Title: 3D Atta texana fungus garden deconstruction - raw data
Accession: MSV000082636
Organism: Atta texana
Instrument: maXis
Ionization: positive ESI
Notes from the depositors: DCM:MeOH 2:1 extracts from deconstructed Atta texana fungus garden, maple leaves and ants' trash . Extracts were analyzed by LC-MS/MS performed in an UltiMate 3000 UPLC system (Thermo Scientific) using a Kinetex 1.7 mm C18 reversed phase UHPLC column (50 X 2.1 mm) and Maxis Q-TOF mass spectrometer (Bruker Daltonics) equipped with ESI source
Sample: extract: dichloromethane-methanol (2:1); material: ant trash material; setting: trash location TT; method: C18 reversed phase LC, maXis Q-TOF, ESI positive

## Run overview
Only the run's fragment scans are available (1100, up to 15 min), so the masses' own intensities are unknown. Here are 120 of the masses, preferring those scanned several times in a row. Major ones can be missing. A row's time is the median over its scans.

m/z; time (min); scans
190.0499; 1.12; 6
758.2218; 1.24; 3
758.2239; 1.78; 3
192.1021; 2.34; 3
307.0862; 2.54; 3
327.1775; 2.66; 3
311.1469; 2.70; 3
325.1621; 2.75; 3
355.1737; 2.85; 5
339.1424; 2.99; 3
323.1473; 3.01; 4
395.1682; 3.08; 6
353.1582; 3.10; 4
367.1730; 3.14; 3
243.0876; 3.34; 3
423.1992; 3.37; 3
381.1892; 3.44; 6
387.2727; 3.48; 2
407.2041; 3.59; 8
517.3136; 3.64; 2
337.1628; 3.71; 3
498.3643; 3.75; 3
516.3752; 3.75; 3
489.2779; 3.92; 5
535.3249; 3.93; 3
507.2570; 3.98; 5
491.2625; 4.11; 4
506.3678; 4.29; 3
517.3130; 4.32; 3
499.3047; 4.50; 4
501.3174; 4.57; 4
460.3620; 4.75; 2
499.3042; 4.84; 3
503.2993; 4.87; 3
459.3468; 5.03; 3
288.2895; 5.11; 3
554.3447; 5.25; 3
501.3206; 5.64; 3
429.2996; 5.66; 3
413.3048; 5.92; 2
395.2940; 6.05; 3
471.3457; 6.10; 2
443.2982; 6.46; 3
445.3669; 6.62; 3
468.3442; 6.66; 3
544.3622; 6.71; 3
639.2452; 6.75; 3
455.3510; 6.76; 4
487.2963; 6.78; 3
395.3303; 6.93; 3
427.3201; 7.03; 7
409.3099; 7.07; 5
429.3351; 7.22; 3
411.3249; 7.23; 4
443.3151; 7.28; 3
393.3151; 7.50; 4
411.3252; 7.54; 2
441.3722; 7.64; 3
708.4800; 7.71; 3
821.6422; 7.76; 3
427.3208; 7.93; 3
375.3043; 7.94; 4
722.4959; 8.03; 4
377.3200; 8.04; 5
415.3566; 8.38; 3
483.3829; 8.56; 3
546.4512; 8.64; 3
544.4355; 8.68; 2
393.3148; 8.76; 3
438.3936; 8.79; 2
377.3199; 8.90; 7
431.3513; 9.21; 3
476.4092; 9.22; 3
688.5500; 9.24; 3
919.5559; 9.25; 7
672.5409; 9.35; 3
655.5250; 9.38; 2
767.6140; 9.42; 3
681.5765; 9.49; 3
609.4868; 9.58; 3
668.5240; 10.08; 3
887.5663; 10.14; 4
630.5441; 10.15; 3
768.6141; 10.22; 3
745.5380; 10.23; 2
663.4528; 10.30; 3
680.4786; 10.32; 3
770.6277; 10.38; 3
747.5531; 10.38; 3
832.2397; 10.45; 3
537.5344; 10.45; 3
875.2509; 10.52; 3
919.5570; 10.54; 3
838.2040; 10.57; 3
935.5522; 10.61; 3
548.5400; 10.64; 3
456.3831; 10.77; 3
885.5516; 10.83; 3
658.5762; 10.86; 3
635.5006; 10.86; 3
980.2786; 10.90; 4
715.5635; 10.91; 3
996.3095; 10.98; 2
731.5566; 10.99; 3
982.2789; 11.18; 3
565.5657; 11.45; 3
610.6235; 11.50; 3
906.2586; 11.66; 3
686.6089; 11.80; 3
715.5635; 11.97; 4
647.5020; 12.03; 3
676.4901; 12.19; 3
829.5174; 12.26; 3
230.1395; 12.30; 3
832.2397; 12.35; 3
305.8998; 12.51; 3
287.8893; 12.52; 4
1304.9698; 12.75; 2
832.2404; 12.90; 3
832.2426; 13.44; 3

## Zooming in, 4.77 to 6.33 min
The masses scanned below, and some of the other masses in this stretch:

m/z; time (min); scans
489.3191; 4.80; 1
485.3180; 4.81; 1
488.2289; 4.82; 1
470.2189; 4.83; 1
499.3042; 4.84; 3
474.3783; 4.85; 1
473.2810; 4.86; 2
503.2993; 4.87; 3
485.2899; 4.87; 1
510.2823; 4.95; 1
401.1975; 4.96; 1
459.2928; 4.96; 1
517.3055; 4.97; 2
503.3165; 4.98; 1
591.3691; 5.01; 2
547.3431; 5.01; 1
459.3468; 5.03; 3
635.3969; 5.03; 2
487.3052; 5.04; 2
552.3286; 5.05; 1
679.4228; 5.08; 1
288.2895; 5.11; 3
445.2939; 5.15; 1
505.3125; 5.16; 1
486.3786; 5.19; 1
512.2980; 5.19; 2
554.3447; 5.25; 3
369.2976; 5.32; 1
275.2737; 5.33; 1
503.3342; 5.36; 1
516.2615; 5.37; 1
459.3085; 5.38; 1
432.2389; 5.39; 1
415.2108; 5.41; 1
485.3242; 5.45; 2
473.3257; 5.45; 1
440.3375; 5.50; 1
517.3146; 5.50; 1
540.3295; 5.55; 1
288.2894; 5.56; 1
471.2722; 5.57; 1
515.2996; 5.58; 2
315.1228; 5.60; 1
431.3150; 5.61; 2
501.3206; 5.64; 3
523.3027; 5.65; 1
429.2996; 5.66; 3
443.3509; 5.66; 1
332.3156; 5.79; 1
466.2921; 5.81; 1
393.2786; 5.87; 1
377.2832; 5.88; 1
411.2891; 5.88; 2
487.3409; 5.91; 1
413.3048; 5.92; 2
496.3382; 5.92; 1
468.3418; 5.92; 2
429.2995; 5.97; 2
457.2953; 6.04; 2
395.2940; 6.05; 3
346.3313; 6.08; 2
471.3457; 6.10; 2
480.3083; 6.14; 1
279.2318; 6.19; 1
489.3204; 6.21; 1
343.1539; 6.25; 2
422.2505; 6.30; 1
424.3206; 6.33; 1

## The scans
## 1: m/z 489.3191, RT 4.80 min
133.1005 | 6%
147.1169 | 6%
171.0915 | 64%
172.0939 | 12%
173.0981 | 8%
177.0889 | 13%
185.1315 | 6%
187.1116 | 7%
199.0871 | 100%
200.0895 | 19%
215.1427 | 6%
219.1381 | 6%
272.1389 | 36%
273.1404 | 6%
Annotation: Tentative composition C29H45O6+. A better scan would help confirm this. Much of the strong signal is not assigned to this ion.

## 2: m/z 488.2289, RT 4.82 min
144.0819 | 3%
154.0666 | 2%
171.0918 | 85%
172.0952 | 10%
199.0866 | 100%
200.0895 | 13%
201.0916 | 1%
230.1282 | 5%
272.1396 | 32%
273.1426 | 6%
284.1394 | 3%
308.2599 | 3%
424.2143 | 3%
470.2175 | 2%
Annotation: [M+H]+ of C27H29N5O4; a weak lead is CC(C)CC1NC(=O)C(CC2(O)c3ccccc3N3C(=O)C(C)NC32)n2c1nc1ccccc1c2=O or something close to it. Estimated probability 0.51. Likely class: Diazanaphthalenes.
Possible structures for C27H29N5O4 [M+H]+ (probability): 0.40 CC(C)CC1NC(=O)C(CC2(O)c3ccccc3N3C(=O)C(C)NC32)n2c1nc1ccccc1c2=O; 0.60 not listed
Annotated peaks: 272.1396 = C15H18N3O2+; 230.1282 = C13H16N3O+; 199.0866 = C12H11N2O+; 171.0918 = C11H11N2+

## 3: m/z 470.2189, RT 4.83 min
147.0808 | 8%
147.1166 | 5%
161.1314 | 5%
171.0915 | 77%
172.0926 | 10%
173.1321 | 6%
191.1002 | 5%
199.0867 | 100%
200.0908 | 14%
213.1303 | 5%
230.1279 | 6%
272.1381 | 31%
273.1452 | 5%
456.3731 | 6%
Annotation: Comes out with scan 2, and the two masses fit one molecule, C27H29N5O4, as [M+H]+ there and [M+H-H2O]+ here. The ion is then C27H28N5O3+.
Possible structures for C27H29N5O4 [M+H-H2O]+ (probability): 0.29 CC(C)CC1NC(=O)C(CC2(O)c3ccccc3N3C(=O)C(C)NC32)n2c1nc1ccccc1c2=O; 0.71 not listed
Annotated peaks: 272.1381 = C15H18N3O2+; 230.1279 = C13H16N3O+; 199.0867 = C12H11N2O+; 173.1321 = C13H17+; 171.0915 = C11H11N2+; 161.1314 = C12H17+; 147.1166 = C11H15+; 147.0808 = C10H11O+

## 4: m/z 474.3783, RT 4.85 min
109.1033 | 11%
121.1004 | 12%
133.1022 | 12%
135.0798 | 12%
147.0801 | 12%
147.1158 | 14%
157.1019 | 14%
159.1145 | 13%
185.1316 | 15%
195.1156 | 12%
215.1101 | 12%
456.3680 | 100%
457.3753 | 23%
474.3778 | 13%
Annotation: Tentative composition C26H52NO6+. Estimated probability 0.57.
Annotated peaks: 474.3778 = C26H52NO6+ precursor; 456.3680 = C26H50NO5+ (H2O lost); 195.1156 = C15H15+; 185.1316 = C14H17+; 157.1019 = C12H13+; 147.1158 = C11H15+; 147.0801 = C10H11O+; 135.0798 = C9H11O+; 121.1004 = C9H13+

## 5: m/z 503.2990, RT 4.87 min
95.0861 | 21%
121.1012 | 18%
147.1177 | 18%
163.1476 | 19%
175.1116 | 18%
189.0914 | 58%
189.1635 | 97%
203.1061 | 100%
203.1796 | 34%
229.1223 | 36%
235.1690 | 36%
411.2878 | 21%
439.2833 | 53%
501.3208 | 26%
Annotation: Ion C29H43O7+, likely [M+H]+ of C29H42O7; structure open. Estimated probability 0.83.
Annotated peaks: 439.2833 = C28H39O4+ (CH2O2 + H2O lost); 411.2878 = C27H39O3+ (C2H4O4 lost); 235.1690 = C15H23O2+; 229.1223 = C15H17O2+; 203.1796 = C15H23+; 203.1061 = C13H15O2+; 189.1635 = C14H21+; 189.0914 = C12H13O2+; 175.1116 = C12H15O+; 163.1476 = C12H19+; 147.1177 = C11H15+; 121.1012 = C9H13+; 95.0861 = C7H11+

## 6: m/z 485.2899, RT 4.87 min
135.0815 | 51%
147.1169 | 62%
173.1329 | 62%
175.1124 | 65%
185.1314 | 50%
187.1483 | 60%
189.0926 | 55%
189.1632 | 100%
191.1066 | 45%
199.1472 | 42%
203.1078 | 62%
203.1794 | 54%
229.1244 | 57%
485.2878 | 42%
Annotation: Tentative composition C29H41O6+. Estimated probability 0.79.
Annotated peaks: 485.2878 = C29H41O6+ precursor; 203.1794 = C15H23+; 199.1472 = C15H19+; 191.1066 = C12H15O2+; 189.1632 = C14H21+; 187.1483 = C14H19+; 185.1314 = C14H17+; 175.1124 = C12H15O+; 173.1329 = C13H17+; 147.1169 = C11H15+

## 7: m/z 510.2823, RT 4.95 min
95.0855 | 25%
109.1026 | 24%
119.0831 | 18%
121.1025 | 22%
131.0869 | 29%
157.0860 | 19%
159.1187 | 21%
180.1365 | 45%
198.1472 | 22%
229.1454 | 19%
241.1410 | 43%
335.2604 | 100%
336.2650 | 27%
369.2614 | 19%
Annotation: Low-mass fragments fit 157.0860 C8H13O3+, 95.0855 C7H11+.

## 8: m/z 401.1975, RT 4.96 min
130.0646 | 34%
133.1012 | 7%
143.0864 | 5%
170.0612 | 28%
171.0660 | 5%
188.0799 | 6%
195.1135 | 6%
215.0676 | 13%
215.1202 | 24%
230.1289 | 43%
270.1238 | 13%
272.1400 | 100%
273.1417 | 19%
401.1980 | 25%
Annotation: Ion C24H25N4O2+, likely [M+H]+ of C24H24N4O2; structure open. Estimated probability 0.85. Likely class: Diazanaphthalenes.
Possible structures for C24H24N4O2 [M+H]+ (probability): 0.38 CC(C)CC1NC(=O)C(Cc2c[nH]c3ccccc23)n2c1nc1ccccc1c2=O; 0.17 CCC(C)C1NC(=O)C(Cc2c[nH]c3ccccc23)n2c1nc1ccccc1c2=O; 0.07 Cc1ccc2nc3n(c(=O)c2c1)C(Cc1c[nH]c2ccccc12)C(=O)NC3C(C)C; 0.38 not listed
Annotated peaks: 401.1980 = C24H25N4O2+ precursor; 272.1400 = C15H18N3O2+; 270.1238 = C15H16N3O2+; 230.1289 = C13H16N3O+; 195.1135 = C10H15N2O2+; 143.0864 = C11H11+; 133.1012 = C10H13+; 130.0646 = C9H8N+

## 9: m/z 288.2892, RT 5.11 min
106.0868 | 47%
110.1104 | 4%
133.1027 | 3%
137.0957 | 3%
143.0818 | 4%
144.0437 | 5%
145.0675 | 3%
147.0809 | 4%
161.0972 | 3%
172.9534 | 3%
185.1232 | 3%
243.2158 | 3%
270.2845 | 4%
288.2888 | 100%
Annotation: Ion formula C17H38NO2+; adduct and structure open. Estimated probability 0.98.
Annotated peaks: 288.2888 = C17H38NO2+ precursor; 106.0868 = C4H12NO2+

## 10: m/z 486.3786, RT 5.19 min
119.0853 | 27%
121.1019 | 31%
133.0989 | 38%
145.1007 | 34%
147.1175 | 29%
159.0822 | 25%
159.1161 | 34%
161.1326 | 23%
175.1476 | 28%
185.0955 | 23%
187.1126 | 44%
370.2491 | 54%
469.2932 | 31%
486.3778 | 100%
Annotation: Tentative composition C27H52NO6+. This spectrum alone may not be enough to confirm it.

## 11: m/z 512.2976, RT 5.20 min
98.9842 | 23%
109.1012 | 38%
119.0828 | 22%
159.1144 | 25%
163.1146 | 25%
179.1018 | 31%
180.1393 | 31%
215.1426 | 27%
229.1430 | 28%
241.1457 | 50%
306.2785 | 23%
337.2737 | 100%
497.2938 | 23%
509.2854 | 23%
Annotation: Low-mass fragments fit 109.1012 C8H13+.

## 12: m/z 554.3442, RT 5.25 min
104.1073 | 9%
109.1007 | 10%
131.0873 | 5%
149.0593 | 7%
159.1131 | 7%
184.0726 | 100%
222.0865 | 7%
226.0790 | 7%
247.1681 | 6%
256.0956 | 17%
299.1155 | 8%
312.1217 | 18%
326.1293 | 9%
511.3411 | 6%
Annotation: Tentative composition C26H53NO9P+. Estimated probability 0.51.
Possible structures for C26H52NO9P [M+H]+ (probability): 0.29 CC(=O)OC(COCCCCCCCCCCCCCCCC(=O)O)COP(=O)([O-])OCC[N+](C)(C)C; 0.71 not listed
Annotated peaks: 511.3411 = C25H52O8P+ (HNCO lost); 312.1217 = C11H23NO7P+; 247.1681 = C16H23O2+; 184.0726 = C5H15NO4P+; 149.0593 = C9H9O2+; 109.1007 = C8H13+; 104.1073 = C5H14NO+

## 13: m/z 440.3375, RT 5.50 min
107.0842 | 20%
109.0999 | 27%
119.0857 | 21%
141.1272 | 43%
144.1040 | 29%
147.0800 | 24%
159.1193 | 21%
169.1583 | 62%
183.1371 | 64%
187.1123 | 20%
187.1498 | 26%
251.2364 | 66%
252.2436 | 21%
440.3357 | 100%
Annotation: Tentative composition C25H46NO5+. Estimated probability 0.54.
Annotated peaks: 440.3357 = C25H46NO5+ precursor; 251.2364 = C17H31O+; 187.1123 = C13H15O+; 183.1371 = C11H19O2+; 169.1583 = C11H21O+; 147.0800 = C10H11O+; 141.1272 = C9H17O+; 119.0857 = C9H11+

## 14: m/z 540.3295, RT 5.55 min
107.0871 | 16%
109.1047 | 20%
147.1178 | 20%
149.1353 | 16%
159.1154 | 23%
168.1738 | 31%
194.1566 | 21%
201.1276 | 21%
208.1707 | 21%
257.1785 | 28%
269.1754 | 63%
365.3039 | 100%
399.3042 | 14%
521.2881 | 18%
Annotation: Low-mass fragments fit 168.1738 C11H22N+.

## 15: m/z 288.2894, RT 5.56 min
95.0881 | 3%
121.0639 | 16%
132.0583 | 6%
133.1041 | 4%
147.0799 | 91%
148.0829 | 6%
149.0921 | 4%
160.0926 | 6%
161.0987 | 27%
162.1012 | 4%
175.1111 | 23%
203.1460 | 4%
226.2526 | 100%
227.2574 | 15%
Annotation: Ion formula C17H38NO2+; adduct and structure open.

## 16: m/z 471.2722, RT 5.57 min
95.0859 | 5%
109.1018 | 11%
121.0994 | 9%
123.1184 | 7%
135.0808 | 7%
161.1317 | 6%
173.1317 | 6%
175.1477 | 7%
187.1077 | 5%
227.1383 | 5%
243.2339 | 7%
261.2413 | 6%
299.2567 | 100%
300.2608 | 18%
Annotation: Likely the lipid LPG 15:0 (C21H43O9P, [M+H]+). Estimated probability 0.74.
Annotated peaks: 299.2567 = C18H35O3+; 261.2413 = C15H33O3+; 175.1477 = C13H19+; 173.1317 = C13H17+; 161.1317 = C12H17+; 135.0808 = C9H11O+; 109.1018 = C8H13+; 95.0859 = C7H11+

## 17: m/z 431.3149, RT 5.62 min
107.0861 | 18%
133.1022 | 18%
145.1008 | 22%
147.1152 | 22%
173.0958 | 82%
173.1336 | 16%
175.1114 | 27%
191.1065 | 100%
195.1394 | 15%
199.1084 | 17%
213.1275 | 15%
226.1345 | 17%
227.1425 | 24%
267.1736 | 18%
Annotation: Ion formula C27H43O4+; adduct and structure open. Estimated probability 0.99.
Annotated peaks: 227.1425 = C16H19O+; 226.1345 = C16H18O+•; 213.1275 = C15H17O+; 191.1065 = C12H15O2+; 175.1114 = C12H15O+; 173.0958 = C12H13O+; 145.1008 = C11H13+; 107.0861 = C8H11+

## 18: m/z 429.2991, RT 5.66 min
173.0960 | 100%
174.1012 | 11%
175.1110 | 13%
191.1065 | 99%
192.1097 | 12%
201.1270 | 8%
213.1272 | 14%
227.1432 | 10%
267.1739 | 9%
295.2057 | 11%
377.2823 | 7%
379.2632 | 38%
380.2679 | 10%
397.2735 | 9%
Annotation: Ion formula C27H41O4+; adduct and structure open. Estimated probability 0.99. Likely class: Steroids and steroid derivatives.
Annotated peaks: 397.2735 = C26H37O3+ (CH4O lost); 379.2632 = C26H35O2+; 295.2057 = C21H27O+; 267.1739 = C19H23O+; 227.1432 = C16H19O+; 213.1272 = C15H17O+; 201.1270 = C14H17O+; 191.1065 = C12H15O2+; 175.1110 = C12H15O+; 173.0960 = C12H13O+

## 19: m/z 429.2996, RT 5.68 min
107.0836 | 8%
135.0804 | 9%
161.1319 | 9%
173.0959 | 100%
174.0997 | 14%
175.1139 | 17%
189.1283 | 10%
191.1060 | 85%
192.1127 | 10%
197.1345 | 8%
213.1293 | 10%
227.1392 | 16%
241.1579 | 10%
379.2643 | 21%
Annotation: Low-mass fragments fit 161.1319 C12H17+, 135.0804 C9H11O+.

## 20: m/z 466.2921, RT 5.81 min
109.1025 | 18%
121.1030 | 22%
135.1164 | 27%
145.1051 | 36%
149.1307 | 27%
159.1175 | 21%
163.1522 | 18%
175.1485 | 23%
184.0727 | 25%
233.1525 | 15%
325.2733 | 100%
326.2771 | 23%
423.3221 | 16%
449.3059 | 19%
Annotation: Tentative composition C22H45NO7P+.

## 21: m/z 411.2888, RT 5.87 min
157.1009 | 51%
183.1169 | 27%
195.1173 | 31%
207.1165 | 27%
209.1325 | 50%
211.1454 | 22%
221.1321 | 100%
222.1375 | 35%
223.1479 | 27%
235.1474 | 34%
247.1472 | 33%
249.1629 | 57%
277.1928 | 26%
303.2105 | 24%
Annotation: Tentative composition C27H39O3+. This ion alone may not settle the call. Estimated probability 0.87.
Annotated peaks: 249.1629 = C19H21+; 235.1474 = C18H19+; 223.1479 = C17H19+; 221.1321 = C17H17+; 209.1325 = C16H17+; 207.1165 = C16H15+; 195.1173 = C15H15+; 183.1169 = C14H15+; 157.1009 = C12H13+

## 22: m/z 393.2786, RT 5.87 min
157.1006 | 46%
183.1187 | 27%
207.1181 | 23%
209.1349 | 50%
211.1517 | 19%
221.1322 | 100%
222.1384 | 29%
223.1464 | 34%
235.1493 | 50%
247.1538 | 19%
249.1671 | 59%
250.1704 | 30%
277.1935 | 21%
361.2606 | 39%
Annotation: Ion formula C27H37O2+; adduct and structure open. Much of the strong signal is not assigned to this ion.

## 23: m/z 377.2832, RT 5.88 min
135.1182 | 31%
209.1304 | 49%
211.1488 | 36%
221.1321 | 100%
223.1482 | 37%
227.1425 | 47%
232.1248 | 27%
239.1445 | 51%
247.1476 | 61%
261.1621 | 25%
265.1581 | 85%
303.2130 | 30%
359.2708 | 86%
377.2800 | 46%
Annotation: Tentative composition C27H37O+.

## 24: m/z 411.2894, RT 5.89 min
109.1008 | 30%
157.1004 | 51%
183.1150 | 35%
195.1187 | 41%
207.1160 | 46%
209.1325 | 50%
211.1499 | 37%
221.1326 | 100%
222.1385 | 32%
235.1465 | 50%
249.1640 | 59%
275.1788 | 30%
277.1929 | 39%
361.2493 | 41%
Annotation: Tentative composition C27H39O3+. This ion alone may not settle the call.

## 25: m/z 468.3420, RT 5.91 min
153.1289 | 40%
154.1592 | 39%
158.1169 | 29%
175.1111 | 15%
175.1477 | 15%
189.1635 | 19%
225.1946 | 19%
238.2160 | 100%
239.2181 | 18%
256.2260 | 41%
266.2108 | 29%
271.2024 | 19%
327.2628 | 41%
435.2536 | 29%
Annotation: Tentative composition C25H46N3O5+. A better scan would help confirm this. Estimated probability 0.80.
Possible structures for C25H45N3O5 [M+H]+ (probability): 0.15 Beauveriolide VIII, CCCCCCC(C)C1CC(=O)NC(C(C)C)C(=O)NC(C)C(=O)NC(C(C)CC)C(=O)O1; 0.11 Beauverolide P, CCCCCCC(C)C1CC(=O)NC(C(C)C)C(=O)NC(C)C(=O)NC(CC(C)C)C(=O)O1; 0.74 not listed
Annotated peaks: 327.2628 = C18H35N2O3+; 271.2024 = C14H27N2O3+; 266.2108 = C16H28NO2+; 256.2260 = C15H30NO2+; 238.2160 = C15H28NO+; 189.1635 = C14H21+; 175.1477 = C13H19+; 175.1111 = C12H15O+; 158.1169 = C8H16NO2+; 154.1592 = C10H20N+

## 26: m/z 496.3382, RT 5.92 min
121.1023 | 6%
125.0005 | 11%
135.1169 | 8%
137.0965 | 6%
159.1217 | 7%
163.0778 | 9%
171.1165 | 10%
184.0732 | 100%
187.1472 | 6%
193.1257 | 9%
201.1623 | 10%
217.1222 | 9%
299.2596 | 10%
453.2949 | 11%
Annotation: Ion formula C24H51NO7P+; adduct and structure open. Estimated probability 0.99. Likely class: Glycerophospholipids.
Annotated peaks: 453.2949 = C22H46O7P+ (C2H5N lost); 217.1222 = C14H17O2+; 187.1472 = C14H19+; 184.0732 = C5H15NO4P+; 171.1165 = C13H15+; 137.0965 = C9H13O+; 135.1169 = C10H15+; 125.0005 = C2H6O4P+

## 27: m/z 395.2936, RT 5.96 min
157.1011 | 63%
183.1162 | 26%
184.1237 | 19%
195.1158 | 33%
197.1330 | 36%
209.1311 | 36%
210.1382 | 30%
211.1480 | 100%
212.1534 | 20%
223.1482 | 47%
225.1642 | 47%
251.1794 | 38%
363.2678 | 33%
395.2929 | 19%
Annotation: Tentative composition C27H39O2+. This ion alone may not settle the call. Estimated probability 0.85.
Annotated peaks: 395.2929 = C27H39O2+ precursor; 363.2678 = C26H35O+ (CH4O lost); 251.1794 = C19H23+; 225.1642 = C17H21+; 223.1482 = C17H19+; 211.1480 = C16H19+; 197.1330 = C15H17+; 195.1158 = C15H15+; 184.1237 = C14H16+•; 183.1162 = C14H15+; 157.1011 = C12H13+

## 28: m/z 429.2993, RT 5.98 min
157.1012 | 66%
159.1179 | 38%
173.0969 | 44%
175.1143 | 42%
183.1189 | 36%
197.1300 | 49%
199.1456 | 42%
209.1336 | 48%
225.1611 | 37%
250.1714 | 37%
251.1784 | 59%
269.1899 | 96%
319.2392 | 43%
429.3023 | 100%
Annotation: Low-mass fragments fit 157.1012 C12H13+.

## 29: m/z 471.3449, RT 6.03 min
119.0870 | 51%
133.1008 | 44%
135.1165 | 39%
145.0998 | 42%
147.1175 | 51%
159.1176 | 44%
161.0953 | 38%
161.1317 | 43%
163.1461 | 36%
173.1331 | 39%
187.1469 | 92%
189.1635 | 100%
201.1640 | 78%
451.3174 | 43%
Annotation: Ion formula C30H47O4+; adduct and structure open. Estimated probability 0.98.
Annotated peaks: 201.1640 = C15H21+; 189.1635 = C14H21+; 173.1331 = C13H17+; 161.1317 = C12H17+; 161.0953 = C11H13O+; 159.1176 = C12H15+; 147.1175 = C11H15+; 135.1165 = C10H15+; 133.1008 = C10H13+

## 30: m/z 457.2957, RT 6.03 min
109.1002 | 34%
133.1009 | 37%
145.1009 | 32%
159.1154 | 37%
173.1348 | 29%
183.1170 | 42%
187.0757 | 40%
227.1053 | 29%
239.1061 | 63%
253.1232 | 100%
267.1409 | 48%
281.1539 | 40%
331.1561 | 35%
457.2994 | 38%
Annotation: Ion formula C28H41O5+; adduct and structure open. A better scan would help confirm this.

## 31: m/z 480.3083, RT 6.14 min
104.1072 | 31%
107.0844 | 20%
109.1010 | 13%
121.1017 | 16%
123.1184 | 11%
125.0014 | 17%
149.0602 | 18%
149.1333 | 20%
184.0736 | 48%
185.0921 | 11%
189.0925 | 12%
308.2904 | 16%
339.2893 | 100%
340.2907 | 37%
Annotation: Ion formula C23H47NO7P+; adduct and structure open. Estimated probability 0.96. Likely class: Glycerophospholipids.
Annotated peaks: 339.2893 = C21H39O3+; 184.0736 = C5H15NO4P+; 149.1333 = C11H17+; 149.0602 = C9H9O2+; 121.1017 = C9H13+; 109.1010 = C8H13+; 104.1072 = C5H14NO+

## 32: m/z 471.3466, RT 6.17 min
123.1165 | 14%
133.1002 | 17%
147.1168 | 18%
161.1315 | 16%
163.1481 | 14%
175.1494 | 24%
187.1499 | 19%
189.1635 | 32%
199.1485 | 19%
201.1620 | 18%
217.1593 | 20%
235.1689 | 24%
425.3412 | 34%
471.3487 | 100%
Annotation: [M+H]+ of C30H46O4, probably enoxolone, CC1(C(=O)O)CCC2(C)CCC3(C)C(=CC(=O)C4C5(C)CCC(O)C(C)(C)C5CCC43C)C2C1. Estimated probability 0.84. Likely class: Prenol lipids.
Possible structures for C30H46O4 [M+H]+ (probability): 0.84 enoxolone, CC1(C(=O)O)CCC2(C)CCC3(C)C(=CC(=O)C4C5(C)CCC(O)C(C)(C)C5CCC43C)C2C1; 0.16 not listed
Annotated peaks: 471.3487 = C30H47O4+ precursor; 425.3412 = C29H45O2+ (CH2O2 lost); 235.1689 = C15H23O2+; 217.1593 = C15H21O+; 199.1485 = C15H19+; 189.1635 = C14H21+; 163.1481 = C12H19+; 161.1315 = C12H17+; 147.1168 = C11H15+; 133.1002 = C10H13+; 123.1165 = C9H15+

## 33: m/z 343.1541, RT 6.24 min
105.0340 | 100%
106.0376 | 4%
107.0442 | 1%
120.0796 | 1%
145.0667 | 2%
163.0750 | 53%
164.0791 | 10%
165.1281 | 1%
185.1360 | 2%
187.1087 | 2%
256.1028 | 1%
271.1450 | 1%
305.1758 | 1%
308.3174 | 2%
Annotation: Tentatively Di(propylene glycol) dibenzoate, CC(COCC(C)OC(=O)c1ccccc1)OC(=O)c1ccccc1 (C20H22O5, [M+H]+). Estimated probability 0.60. Likely class: Benzene and substituted derivatives.
Possible structures for C20H22O5 [M+H]+ (probability): 0.60 Di(propylene glycol) dibenzoate, CC(COCC(C)OC(=O)c1ccccc1)OC(=O)c1ccccc1; 0.11 2-(2-benzoyloxypropoxy)propyl benzoate, CC(COC(=O)c1ccccc1)OCC(C)OC(=O)c1ccccc1; 0.10 3-(3-benzoyloxypropoxy)propyl benzoate, O=C(OCCCOCCCOC(=O)c1ccccc1)c1ccccc1; 0.09 2-(1-benzoyloxypropan-2-yloxy)propyl benzoate, CC(COC(=O)c1ccccc1)OC(C)COC(=O)c1ccccc1; 0.10 not listed
Annotated peaks: 163.0750 = C10H11O2+; 105.0340 = C7H5O+

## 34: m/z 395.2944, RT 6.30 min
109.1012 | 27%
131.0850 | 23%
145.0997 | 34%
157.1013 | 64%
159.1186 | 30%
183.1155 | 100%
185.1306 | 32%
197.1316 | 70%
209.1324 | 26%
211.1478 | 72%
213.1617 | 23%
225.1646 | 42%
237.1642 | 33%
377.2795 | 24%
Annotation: Tentative composition C27H39O2+. Estimated probability 0.81.
Annotated peaks: 237.1642 = C18H21+; 225.1646 = C17H21+; 211.1478 = C16H19+; 209.1324 = C16H17+; 197.1316 = C15H17+; 157.1013 = C12H13+; 131.0850 = C10H11+; 109.1012 = C8H13+

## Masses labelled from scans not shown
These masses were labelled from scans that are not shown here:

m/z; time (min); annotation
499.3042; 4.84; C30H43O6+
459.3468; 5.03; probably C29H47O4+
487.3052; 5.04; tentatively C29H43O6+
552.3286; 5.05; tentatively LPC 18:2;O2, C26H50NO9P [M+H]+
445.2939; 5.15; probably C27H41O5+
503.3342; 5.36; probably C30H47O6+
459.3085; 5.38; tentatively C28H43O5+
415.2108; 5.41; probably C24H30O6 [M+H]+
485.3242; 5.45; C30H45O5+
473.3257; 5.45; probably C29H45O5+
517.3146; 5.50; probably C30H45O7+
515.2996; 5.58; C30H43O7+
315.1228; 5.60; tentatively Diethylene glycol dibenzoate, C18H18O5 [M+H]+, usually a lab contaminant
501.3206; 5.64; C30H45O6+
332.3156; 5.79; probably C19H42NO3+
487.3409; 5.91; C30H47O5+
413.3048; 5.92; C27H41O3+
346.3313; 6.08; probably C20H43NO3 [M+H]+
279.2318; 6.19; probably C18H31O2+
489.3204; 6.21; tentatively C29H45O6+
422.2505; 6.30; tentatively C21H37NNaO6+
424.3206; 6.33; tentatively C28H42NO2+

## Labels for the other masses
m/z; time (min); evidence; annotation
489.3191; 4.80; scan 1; tentatively C29H45O6+ (the spectrum may be mixed)
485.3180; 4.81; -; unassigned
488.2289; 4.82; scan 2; tentatively CC(C)CC1NC(=O)C(CC2(O)c3ccccc3N3C(=O)C(C)NC32)n2c1nc1ccccc1c2=O or an isomer, C27H29N5O4 [M+H]+
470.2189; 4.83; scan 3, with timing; probably [M+H-H2O]+ of the molecule that gives 488.2289 (C27H29N5O4)
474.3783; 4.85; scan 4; tentatively C26H52NO6+
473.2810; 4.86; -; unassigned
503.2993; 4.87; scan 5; probably C29H42O7 [M+H]+
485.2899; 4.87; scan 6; tentatively C29H41O6+
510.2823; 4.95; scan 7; unassigned
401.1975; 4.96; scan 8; probably C24H24N4O2 [M+H]+
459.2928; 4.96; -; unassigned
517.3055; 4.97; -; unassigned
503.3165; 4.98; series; probably an ethoxylated polymer, one of a series 44.026 Da apart in neutral mass
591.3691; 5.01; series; probably an ethoxylated polymer, one of a series 44.026 Da apart in neutral mass
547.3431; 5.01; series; probably an ethoxylated polymer, one of a series 44.026 Da apart in neutral mass
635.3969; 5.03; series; probably an ethoxylated polymer, one of a series 44.026 Da apart in neutral mass
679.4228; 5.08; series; probably an ethoxylated polymer, one of a series 44.026 Da apart in neutral mass
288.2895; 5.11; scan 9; C17H38NO2+
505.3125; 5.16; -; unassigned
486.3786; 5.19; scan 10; tentatively C27H52NO6+
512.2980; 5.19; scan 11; unassigned
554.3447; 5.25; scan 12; tentatively C26H53NO9P+
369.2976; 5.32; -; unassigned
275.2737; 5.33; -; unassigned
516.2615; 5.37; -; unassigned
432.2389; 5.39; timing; probably [M+NH4]+ of the molecule that gives 415.2108 (C24H30O6)
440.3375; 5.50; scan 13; tentatively C25H46NO5+
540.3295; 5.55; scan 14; unassigned
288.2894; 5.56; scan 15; probably C17H38NO2+
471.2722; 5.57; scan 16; likely LPG 15:0, C21H43O9P [M+H]+
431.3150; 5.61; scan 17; C27H43O4+
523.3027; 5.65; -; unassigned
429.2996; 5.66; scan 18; C27H41O4+
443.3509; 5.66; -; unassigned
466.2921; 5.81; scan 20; tentatively C22H45NO7P+
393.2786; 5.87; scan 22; probably C27H37O2+ (the spectrum may be mixed)
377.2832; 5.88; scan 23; tentatively C27H37O+
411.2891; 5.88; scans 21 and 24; tentatively C27H39O3+
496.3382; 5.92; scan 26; C24H51NO7P+
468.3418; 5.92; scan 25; tentatively C25H46N3O5+
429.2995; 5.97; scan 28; unassigned
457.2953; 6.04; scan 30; probably C28H41O5+
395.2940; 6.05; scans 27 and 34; tentatively C27H39O2+
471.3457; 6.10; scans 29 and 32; likely enoxolone, C30H46O4 [M+H]+
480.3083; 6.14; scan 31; C23H47NO7P+
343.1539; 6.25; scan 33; tentatively Di(propylene glycol) dibenzoate, C20H22O5 [M+H]+, usually a lab contaminant

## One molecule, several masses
- At 4.82 min, 2 masses probably come from one molecule, tentatively CC(C)CC1NC(=O)C(CC2(O)c3ccccc3N3C(=O)C(C)NC32)n2c1nc1ccccc1c2=O or an isomer (C27H29N5O4): 488.2289 [M+H]+ and 470.2189 [M+H-H2O]+.
- At 5.41 min, 2 masses probably come from one molecule, C24H30O6: 415.2108 [M+H]+ and 432.2389 [M+NH4]+.